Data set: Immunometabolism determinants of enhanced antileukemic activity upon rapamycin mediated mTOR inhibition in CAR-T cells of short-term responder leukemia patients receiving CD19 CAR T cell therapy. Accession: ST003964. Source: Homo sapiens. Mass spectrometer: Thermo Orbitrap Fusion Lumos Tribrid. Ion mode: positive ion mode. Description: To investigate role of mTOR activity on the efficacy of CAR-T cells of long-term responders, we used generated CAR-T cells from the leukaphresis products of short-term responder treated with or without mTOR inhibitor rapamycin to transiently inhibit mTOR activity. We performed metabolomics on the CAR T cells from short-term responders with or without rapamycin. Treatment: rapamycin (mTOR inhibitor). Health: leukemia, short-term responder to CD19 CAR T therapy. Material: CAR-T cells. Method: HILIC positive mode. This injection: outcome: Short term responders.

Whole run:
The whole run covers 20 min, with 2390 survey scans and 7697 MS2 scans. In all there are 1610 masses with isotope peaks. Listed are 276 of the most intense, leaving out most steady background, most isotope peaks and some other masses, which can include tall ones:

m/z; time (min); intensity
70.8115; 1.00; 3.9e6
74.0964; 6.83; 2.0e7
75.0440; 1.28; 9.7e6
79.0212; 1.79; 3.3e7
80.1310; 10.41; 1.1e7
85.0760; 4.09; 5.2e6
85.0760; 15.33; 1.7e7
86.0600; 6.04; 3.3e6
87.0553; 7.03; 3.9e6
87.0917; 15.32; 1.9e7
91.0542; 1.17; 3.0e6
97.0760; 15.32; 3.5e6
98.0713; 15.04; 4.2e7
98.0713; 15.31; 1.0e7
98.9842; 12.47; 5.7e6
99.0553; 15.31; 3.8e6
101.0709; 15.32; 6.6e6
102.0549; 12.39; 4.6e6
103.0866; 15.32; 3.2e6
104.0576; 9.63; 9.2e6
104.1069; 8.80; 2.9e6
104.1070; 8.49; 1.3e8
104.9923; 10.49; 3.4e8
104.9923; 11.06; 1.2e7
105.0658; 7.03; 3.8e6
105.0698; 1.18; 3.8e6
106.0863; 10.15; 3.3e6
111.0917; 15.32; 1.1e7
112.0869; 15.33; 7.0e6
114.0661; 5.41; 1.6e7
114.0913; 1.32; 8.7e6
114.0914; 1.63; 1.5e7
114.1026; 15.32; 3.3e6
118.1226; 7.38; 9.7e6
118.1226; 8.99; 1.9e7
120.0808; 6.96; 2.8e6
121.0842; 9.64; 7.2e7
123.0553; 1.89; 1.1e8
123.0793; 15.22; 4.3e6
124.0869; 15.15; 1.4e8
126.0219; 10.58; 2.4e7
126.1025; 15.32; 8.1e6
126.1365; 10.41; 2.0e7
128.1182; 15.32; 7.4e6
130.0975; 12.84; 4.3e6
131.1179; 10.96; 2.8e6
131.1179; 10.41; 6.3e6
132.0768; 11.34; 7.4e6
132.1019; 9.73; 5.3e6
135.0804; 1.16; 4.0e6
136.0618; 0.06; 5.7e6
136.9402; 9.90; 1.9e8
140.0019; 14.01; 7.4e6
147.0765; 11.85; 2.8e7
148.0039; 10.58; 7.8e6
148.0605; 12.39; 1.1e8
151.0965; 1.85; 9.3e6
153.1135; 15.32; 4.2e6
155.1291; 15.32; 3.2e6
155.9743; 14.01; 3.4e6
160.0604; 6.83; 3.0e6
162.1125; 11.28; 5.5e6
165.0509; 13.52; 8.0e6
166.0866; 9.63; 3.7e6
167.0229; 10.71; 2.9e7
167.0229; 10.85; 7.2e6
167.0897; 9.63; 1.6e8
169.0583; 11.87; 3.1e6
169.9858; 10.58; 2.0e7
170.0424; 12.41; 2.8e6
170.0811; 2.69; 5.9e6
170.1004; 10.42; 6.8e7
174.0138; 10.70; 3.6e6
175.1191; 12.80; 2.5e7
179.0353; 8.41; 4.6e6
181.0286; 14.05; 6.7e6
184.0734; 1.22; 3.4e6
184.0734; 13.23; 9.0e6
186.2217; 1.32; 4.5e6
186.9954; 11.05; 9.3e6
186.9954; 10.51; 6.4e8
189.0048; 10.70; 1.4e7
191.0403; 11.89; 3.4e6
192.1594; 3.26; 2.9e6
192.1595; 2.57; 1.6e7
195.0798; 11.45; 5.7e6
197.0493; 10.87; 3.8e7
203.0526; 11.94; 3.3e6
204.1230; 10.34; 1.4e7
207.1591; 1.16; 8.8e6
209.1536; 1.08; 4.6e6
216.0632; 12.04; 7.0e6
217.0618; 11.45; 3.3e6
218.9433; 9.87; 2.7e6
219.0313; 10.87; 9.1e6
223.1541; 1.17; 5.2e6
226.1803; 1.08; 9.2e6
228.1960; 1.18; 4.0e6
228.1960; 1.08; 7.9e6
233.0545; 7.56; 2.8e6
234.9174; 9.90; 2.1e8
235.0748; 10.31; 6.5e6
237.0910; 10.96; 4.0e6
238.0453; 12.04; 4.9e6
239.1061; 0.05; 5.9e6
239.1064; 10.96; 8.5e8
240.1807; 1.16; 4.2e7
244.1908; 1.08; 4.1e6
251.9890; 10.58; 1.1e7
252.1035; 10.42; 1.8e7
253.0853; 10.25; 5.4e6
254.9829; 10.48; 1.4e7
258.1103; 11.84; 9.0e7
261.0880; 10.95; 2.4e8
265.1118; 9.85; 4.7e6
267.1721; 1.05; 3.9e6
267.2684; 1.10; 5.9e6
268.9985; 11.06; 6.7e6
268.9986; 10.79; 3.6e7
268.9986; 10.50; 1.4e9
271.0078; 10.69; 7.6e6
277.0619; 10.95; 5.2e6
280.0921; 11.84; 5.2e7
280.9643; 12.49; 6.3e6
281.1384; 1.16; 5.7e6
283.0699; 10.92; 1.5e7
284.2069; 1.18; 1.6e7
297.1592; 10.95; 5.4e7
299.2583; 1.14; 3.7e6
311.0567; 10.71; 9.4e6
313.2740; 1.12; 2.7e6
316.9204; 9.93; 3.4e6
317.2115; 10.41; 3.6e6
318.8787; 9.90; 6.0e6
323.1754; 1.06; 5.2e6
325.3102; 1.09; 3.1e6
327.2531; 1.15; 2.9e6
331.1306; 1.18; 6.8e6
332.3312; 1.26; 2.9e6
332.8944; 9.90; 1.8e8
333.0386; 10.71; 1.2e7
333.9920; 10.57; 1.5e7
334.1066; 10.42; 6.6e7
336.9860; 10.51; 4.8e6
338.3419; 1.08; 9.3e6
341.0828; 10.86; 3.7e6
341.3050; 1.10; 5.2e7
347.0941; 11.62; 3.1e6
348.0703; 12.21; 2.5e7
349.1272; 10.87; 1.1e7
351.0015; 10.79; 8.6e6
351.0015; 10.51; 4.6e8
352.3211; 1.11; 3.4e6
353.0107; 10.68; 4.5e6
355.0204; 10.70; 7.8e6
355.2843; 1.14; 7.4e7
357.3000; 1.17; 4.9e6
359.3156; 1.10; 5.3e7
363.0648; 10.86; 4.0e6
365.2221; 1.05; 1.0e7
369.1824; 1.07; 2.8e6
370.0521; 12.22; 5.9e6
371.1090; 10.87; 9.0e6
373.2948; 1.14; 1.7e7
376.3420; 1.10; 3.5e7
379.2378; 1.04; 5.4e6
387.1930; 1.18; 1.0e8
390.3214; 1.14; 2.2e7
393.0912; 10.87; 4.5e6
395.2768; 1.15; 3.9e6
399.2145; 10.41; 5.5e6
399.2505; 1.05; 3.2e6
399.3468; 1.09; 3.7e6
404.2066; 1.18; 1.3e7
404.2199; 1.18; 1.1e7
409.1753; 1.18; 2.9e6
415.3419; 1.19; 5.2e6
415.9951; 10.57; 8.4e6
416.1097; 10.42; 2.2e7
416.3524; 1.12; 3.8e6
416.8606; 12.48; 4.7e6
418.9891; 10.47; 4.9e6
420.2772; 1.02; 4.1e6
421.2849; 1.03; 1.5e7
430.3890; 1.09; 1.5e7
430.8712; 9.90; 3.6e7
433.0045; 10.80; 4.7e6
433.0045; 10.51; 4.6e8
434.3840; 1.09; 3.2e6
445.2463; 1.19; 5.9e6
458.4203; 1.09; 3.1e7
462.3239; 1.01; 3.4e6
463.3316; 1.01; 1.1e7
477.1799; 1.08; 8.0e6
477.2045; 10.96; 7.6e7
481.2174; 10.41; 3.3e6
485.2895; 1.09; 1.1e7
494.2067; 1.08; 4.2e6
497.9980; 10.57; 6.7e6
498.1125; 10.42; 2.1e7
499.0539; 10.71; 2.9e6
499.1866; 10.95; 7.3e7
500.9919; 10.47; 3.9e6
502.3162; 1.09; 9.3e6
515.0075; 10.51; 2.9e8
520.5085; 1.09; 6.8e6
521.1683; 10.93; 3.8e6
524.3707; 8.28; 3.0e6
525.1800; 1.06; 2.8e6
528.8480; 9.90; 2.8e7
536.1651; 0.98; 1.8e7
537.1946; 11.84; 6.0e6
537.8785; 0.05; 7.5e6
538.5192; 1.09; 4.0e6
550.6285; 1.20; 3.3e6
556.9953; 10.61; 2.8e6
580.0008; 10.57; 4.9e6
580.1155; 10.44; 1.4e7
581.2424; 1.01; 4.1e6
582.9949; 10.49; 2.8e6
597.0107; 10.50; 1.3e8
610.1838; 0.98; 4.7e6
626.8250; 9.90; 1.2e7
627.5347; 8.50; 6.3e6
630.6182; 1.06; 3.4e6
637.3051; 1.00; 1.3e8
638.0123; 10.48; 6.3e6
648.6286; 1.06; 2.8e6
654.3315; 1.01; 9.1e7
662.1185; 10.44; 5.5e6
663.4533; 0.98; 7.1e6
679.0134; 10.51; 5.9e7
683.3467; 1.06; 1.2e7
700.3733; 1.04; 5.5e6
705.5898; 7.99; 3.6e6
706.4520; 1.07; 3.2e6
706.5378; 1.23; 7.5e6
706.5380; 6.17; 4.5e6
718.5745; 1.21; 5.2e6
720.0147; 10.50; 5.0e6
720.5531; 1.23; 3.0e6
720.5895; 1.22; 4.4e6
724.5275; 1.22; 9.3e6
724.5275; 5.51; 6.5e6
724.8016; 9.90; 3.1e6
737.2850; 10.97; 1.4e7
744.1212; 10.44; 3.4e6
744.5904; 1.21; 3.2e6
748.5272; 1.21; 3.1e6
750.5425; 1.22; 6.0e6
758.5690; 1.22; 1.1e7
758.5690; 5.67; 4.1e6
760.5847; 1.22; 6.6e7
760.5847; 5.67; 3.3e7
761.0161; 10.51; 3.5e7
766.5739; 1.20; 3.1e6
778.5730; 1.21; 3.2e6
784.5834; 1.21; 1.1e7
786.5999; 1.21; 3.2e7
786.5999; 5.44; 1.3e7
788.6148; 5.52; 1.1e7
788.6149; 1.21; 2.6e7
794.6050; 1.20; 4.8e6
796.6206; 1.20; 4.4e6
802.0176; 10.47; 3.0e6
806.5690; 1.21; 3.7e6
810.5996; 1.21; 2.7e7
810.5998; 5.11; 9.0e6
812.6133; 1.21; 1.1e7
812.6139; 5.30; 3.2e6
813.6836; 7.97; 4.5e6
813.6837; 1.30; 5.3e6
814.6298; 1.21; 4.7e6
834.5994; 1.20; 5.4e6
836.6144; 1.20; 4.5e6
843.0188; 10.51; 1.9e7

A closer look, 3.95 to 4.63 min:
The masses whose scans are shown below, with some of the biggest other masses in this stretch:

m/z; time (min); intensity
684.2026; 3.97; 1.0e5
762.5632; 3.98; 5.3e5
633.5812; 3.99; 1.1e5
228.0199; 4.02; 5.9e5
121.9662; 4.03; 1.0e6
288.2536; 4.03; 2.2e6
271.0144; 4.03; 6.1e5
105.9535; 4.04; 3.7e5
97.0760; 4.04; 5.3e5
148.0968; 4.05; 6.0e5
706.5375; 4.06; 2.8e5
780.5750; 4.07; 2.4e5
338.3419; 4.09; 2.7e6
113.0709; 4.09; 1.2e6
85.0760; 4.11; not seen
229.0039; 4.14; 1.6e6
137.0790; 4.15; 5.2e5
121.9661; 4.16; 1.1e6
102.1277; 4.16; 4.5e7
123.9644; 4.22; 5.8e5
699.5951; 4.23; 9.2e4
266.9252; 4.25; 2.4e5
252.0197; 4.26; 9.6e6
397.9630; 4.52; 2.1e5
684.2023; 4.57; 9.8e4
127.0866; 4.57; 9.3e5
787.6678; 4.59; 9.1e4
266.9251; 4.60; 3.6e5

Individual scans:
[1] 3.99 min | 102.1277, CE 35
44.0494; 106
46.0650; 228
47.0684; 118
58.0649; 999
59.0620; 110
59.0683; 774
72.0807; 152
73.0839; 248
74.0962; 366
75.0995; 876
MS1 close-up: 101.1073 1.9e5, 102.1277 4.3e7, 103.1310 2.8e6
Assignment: Mass differences fit C2H4 to 74.0962, C4H8 to 46.0650. [M+H]+ of C6H15N, probably Triethylamine, CCN(CC)CC. Some main peaks are unassigned, so the spectrum may be mixed.

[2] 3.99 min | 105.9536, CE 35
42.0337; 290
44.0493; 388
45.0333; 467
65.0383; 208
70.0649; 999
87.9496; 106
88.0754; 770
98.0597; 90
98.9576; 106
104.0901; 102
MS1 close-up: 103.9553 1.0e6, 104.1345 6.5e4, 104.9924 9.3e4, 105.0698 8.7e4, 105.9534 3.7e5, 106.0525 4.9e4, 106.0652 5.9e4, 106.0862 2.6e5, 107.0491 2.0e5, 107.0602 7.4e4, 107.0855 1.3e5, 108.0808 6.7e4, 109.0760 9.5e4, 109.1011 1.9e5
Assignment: No annotation.

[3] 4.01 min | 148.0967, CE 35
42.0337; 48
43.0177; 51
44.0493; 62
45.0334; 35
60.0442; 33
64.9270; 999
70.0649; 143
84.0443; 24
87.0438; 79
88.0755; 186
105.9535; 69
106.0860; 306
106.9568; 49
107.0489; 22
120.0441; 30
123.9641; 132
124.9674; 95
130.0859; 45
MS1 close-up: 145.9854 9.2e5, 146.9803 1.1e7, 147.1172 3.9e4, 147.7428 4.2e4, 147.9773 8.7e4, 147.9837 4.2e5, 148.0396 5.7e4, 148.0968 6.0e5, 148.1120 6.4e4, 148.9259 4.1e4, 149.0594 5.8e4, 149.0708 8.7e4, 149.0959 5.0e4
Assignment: Mass differences fit C2H2O to 106.0860. Ion formula C6H14NO3+; adduct and structure open. Some main peaks are unassigned, so the spectrum may be mixed. The spectrum may be mixed.

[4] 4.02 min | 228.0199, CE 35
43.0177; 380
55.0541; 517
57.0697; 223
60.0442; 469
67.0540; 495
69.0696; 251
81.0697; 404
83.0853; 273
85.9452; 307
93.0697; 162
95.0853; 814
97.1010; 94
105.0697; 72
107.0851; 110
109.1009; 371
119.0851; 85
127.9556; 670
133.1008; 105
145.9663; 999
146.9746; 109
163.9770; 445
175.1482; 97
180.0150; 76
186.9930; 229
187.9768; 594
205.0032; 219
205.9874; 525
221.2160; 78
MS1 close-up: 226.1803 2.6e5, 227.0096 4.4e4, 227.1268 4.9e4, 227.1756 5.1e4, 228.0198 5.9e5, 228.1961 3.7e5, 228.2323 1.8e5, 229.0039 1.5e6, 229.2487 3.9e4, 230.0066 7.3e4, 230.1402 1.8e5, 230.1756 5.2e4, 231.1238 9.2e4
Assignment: No confident match or formula.

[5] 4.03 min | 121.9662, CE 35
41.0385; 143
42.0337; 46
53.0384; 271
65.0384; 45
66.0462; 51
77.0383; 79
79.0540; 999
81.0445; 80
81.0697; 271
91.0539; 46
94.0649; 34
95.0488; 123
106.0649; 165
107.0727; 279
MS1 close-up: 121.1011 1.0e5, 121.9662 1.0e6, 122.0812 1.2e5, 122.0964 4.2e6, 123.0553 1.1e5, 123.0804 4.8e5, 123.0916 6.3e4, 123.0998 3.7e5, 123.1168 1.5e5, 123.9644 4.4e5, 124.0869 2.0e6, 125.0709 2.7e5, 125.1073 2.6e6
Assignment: No annotation. The spectrum may be mixed.

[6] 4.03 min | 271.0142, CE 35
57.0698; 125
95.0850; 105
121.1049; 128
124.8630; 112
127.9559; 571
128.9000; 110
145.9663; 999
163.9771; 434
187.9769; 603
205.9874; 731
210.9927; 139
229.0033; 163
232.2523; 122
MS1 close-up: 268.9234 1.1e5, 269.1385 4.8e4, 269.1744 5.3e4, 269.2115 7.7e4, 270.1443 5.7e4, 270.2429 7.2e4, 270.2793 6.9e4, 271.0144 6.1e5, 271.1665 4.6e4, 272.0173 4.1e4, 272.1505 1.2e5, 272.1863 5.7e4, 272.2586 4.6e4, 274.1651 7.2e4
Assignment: Reads as inorganic or metal-containing ion.

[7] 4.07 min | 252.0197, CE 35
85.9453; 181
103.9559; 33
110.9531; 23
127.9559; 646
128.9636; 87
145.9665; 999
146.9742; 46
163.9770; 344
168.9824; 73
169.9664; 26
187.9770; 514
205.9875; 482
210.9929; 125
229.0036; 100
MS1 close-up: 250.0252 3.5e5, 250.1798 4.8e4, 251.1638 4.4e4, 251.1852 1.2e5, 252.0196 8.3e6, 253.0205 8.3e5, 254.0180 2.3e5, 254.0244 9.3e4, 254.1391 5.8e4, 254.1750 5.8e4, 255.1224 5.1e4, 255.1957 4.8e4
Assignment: Reads as inorganic or metal-containing ion.

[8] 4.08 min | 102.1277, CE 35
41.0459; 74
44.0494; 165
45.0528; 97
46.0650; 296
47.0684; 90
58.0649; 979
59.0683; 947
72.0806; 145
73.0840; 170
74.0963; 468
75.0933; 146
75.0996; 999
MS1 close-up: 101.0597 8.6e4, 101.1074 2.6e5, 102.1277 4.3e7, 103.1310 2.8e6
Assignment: Mass differences fit C2H4 to 74.0963, C4H8 to 46.0650. Ion formula C6H16N+; adduct and structure open. Some main peaks are unassigned, so the spectrum may be mixed.

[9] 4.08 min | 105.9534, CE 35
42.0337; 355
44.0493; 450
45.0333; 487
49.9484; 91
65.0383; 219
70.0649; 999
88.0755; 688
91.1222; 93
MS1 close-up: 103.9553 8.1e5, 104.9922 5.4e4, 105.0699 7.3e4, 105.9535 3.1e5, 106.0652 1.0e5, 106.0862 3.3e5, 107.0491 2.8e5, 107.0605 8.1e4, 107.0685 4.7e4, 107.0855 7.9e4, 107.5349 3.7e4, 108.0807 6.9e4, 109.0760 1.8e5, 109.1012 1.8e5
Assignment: Unassigned. The spectrum may be mixed.

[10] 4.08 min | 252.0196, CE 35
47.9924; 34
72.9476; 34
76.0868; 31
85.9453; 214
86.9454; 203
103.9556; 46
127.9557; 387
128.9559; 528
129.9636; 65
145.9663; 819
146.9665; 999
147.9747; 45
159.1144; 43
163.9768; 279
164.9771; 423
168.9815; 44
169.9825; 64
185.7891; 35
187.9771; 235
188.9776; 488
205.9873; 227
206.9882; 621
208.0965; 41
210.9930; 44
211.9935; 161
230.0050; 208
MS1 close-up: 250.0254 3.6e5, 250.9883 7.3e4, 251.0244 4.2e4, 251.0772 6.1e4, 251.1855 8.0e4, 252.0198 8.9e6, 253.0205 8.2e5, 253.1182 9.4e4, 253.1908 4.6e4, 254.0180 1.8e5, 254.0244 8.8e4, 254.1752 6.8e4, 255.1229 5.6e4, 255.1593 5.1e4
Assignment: Reads as inorganic or metal-containing ion.

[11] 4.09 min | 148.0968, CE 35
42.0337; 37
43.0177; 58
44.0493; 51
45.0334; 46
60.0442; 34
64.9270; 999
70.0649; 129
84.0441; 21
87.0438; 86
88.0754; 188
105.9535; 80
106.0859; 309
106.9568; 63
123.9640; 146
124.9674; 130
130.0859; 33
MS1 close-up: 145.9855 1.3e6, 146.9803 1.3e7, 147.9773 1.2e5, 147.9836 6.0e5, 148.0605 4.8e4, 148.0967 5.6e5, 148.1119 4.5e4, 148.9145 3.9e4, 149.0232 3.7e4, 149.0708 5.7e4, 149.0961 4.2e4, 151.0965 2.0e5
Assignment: Mass differences fit C2H2O to 106.0859. Ion formula C6H14NO3+; adduct and structure open. Some main peaks are unassigned, so the spectrum may be mixed. The spectrum may be mixed.

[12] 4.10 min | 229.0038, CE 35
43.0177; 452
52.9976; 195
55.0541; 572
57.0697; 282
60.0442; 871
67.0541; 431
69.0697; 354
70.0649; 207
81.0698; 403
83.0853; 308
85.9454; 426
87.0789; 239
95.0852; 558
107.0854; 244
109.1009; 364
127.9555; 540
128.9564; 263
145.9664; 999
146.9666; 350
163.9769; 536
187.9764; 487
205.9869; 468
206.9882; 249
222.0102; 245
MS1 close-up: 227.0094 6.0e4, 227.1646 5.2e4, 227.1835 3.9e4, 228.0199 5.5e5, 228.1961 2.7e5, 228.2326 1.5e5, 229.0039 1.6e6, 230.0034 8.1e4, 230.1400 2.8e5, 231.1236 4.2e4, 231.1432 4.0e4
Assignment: Not annotated.

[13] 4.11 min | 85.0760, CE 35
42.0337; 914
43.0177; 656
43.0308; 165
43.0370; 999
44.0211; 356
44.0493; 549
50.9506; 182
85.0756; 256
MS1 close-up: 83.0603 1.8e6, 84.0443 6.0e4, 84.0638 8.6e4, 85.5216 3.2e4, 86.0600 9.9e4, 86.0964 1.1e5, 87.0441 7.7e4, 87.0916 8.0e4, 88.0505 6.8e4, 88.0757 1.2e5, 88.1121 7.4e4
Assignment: Ion formula C4H9N2+; adduct and structure open. Some main peaks are unassigned, so the spectrum may be mixed.

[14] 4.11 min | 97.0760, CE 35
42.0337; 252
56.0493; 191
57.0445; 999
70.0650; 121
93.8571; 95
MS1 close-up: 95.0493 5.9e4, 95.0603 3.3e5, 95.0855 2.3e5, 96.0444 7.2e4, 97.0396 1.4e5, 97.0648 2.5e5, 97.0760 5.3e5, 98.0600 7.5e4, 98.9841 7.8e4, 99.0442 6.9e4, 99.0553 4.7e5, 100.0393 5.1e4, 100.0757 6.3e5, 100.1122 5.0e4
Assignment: Mass differences fit HCN to 70.0650. Ion C5H9N2+, likely [M+H]+ of C5H8N2; structure open.
Possible structures for C5H8N2 [M+H]+ (probability): 0.06 2-ethenyl-2,3-dihydro-1H-imidazole, C=CC1NC=CN1; 0.05 2-(propan-2-ylideneamino)acetonitrile, CC(C)=NCC#N; 0.89 none of these

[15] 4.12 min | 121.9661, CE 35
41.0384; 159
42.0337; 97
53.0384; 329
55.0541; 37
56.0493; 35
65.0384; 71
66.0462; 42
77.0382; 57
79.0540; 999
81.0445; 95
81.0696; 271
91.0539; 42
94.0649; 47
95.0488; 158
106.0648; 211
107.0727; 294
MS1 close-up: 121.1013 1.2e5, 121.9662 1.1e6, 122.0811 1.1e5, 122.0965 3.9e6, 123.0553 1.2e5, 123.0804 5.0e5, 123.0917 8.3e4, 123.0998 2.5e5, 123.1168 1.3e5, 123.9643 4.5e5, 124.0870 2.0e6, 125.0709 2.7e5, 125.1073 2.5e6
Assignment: Not annotated. The spectrum may be mixed.

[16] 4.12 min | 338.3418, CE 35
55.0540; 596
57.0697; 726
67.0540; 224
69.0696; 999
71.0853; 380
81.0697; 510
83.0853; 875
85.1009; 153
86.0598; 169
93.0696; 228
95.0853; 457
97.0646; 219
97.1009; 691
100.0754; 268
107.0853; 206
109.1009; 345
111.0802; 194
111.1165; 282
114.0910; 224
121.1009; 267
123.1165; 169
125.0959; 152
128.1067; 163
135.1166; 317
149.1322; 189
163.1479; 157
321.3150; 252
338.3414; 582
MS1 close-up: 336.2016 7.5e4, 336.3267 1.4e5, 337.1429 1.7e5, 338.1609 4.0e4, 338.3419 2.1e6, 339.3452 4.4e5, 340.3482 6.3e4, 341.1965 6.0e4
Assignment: Mass differences fit NH3 to 321.3150. Ion C22H44NO+, likely [M+H]+ of C22H43NO; structure open.

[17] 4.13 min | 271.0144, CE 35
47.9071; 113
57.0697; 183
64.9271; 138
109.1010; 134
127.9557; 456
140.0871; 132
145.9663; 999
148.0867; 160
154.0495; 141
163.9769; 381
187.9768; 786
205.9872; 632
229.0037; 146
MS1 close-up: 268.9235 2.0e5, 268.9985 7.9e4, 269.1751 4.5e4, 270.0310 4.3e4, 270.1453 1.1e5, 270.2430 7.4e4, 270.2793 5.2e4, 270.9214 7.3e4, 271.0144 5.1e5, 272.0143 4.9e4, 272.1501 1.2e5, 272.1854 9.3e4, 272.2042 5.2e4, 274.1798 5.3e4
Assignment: Reads as inorganic or metal-containing ion.

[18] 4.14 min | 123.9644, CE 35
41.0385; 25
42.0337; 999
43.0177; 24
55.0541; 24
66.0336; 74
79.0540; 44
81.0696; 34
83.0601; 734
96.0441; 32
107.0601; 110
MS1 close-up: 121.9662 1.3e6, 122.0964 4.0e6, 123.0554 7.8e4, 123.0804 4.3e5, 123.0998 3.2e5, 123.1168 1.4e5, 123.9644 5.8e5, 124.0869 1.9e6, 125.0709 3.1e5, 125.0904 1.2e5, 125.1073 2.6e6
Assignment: No annotation. The spectrum may be mixed.

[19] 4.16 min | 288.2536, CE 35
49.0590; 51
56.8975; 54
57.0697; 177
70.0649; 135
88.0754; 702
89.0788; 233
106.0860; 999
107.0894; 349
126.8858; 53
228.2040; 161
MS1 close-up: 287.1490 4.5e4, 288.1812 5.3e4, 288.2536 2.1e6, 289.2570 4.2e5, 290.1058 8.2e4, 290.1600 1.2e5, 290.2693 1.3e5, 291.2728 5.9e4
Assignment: Ion C16H34NO3+, likely [M+H]+ of C16H33NO3; structure open. Class: Fatty Acyls.

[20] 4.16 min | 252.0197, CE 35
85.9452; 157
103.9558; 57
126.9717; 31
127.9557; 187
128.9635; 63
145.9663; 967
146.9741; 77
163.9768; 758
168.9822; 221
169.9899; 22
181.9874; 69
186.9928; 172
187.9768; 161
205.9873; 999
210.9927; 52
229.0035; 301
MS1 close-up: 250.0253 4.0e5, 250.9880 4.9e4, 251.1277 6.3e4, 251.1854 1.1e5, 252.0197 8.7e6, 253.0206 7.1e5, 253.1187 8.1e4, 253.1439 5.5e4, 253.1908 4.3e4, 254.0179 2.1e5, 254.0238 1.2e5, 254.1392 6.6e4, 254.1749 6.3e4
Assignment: Reads as inorganic or metal-containing ion.

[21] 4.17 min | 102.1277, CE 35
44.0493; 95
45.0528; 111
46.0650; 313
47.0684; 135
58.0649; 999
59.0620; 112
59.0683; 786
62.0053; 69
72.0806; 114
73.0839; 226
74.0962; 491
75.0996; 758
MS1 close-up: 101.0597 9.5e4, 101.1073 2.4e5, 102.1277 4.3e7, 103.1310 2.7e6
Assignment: Mass differences fit C2H4 to 74.0962, C4H8 to 46.0650. [M+H]+ of C6H15N, probably Triethylamine, CCN(CC)CC. Some main peaks are unassigned, so the spectrum may be mixed.

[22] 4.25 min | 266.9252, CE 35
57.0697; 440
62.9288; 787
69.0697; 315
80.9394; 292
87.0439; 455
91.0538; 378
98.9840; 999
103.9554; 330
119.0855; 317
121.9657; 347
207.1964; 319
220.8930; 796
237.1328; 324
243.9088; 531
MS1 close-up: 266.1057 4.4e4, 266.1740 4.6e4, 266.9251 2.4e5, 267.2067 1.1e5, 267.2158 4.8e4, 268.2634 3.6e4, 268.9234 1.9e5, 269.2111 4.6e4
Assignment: Reads as inorganic or metal-containing ion.

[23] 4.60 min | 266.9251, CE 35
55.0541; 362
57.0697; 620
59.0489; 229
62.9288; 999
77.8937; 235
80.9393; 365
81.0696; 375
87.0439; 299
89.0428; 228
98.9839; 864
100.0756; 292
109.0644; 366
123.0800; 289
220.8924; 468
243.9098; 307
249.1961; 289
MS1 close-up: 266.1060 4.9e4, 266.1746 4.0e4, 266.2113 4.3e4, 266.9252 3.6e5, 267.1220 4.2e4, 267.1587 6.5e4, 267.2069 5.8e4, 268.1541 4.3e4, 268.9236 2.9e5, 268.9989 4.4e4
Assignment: Low-mass fragments fit 59.0489 C3H7O+, 57.0697 C4H9+, 55.0541 C4H7+.

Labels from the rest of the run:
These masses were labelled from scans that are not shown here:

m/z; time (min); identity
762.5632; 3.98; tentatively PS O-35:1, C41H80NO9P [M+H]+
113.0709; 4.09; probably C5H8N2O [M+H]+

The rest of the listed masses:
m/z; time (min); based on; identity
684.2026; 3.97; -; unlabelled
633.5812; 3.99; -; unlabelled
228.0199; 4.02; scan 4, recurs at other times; unlabelled (perhaps background, or a peak's tail)
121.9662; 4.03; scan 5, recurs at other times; unlabelled (perhaps background, or a peak's tail)
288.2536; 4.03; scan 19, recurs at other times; probably C16H33NO3 [M+H]+ (perhaps background, or a peak's tail)
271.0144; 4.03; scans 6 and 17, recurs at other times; probably an inorganic or metal-containing ion (perhaps background, or a peak's tail)
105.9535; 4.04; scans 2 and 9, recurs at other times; unlabelled (perhaps background, or a peak's tail)
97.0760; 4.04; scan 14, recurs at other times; probably C5H8N2 [M+H]+ (perhaps background, or a peak's tail)
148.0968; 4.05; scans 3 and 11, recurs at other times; probably C6H14NO3+ (the spectrum may be mixed) (perhaps background, or a peak's tail)
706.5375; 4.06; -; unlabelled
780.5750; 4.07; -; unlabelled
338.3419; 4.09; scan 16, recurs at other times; probably C22H43NO [M+H]+ (perhaps background, or a peak's tail)
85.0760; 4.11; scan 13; probably C4H9N2+ (the spectrum may be mixed) (not in the survey scan, so doubtful)
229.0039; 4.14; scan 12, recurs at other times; unlabelled (perhaps background, or a peak's tail)
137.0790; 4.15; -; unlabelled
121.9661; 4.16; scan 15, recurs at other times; unlabelled (perhaps background, or a peak's tail)
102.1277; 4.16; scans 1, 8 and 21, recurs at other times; likely Triethylamine, C6H15N [M+H]+ (the spectrum may be mixed), usually a lab contaminant (perhaps background, or a peak's tail)
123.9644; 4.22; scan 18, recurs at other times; unlabelled (perhaps background, or a peak's tail)
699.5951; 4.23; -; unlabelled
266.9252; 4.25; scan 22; probably an inorganic or metal-containing ion
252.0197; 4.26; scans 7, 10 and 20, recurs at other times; probably an inorganic or metal-containing ion (perhaps background, or a peak's tail)
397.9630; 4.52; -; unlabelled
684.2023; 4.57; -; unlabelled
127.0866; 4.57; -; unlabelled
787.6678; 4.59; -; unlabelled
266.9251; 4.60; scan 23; unlabelled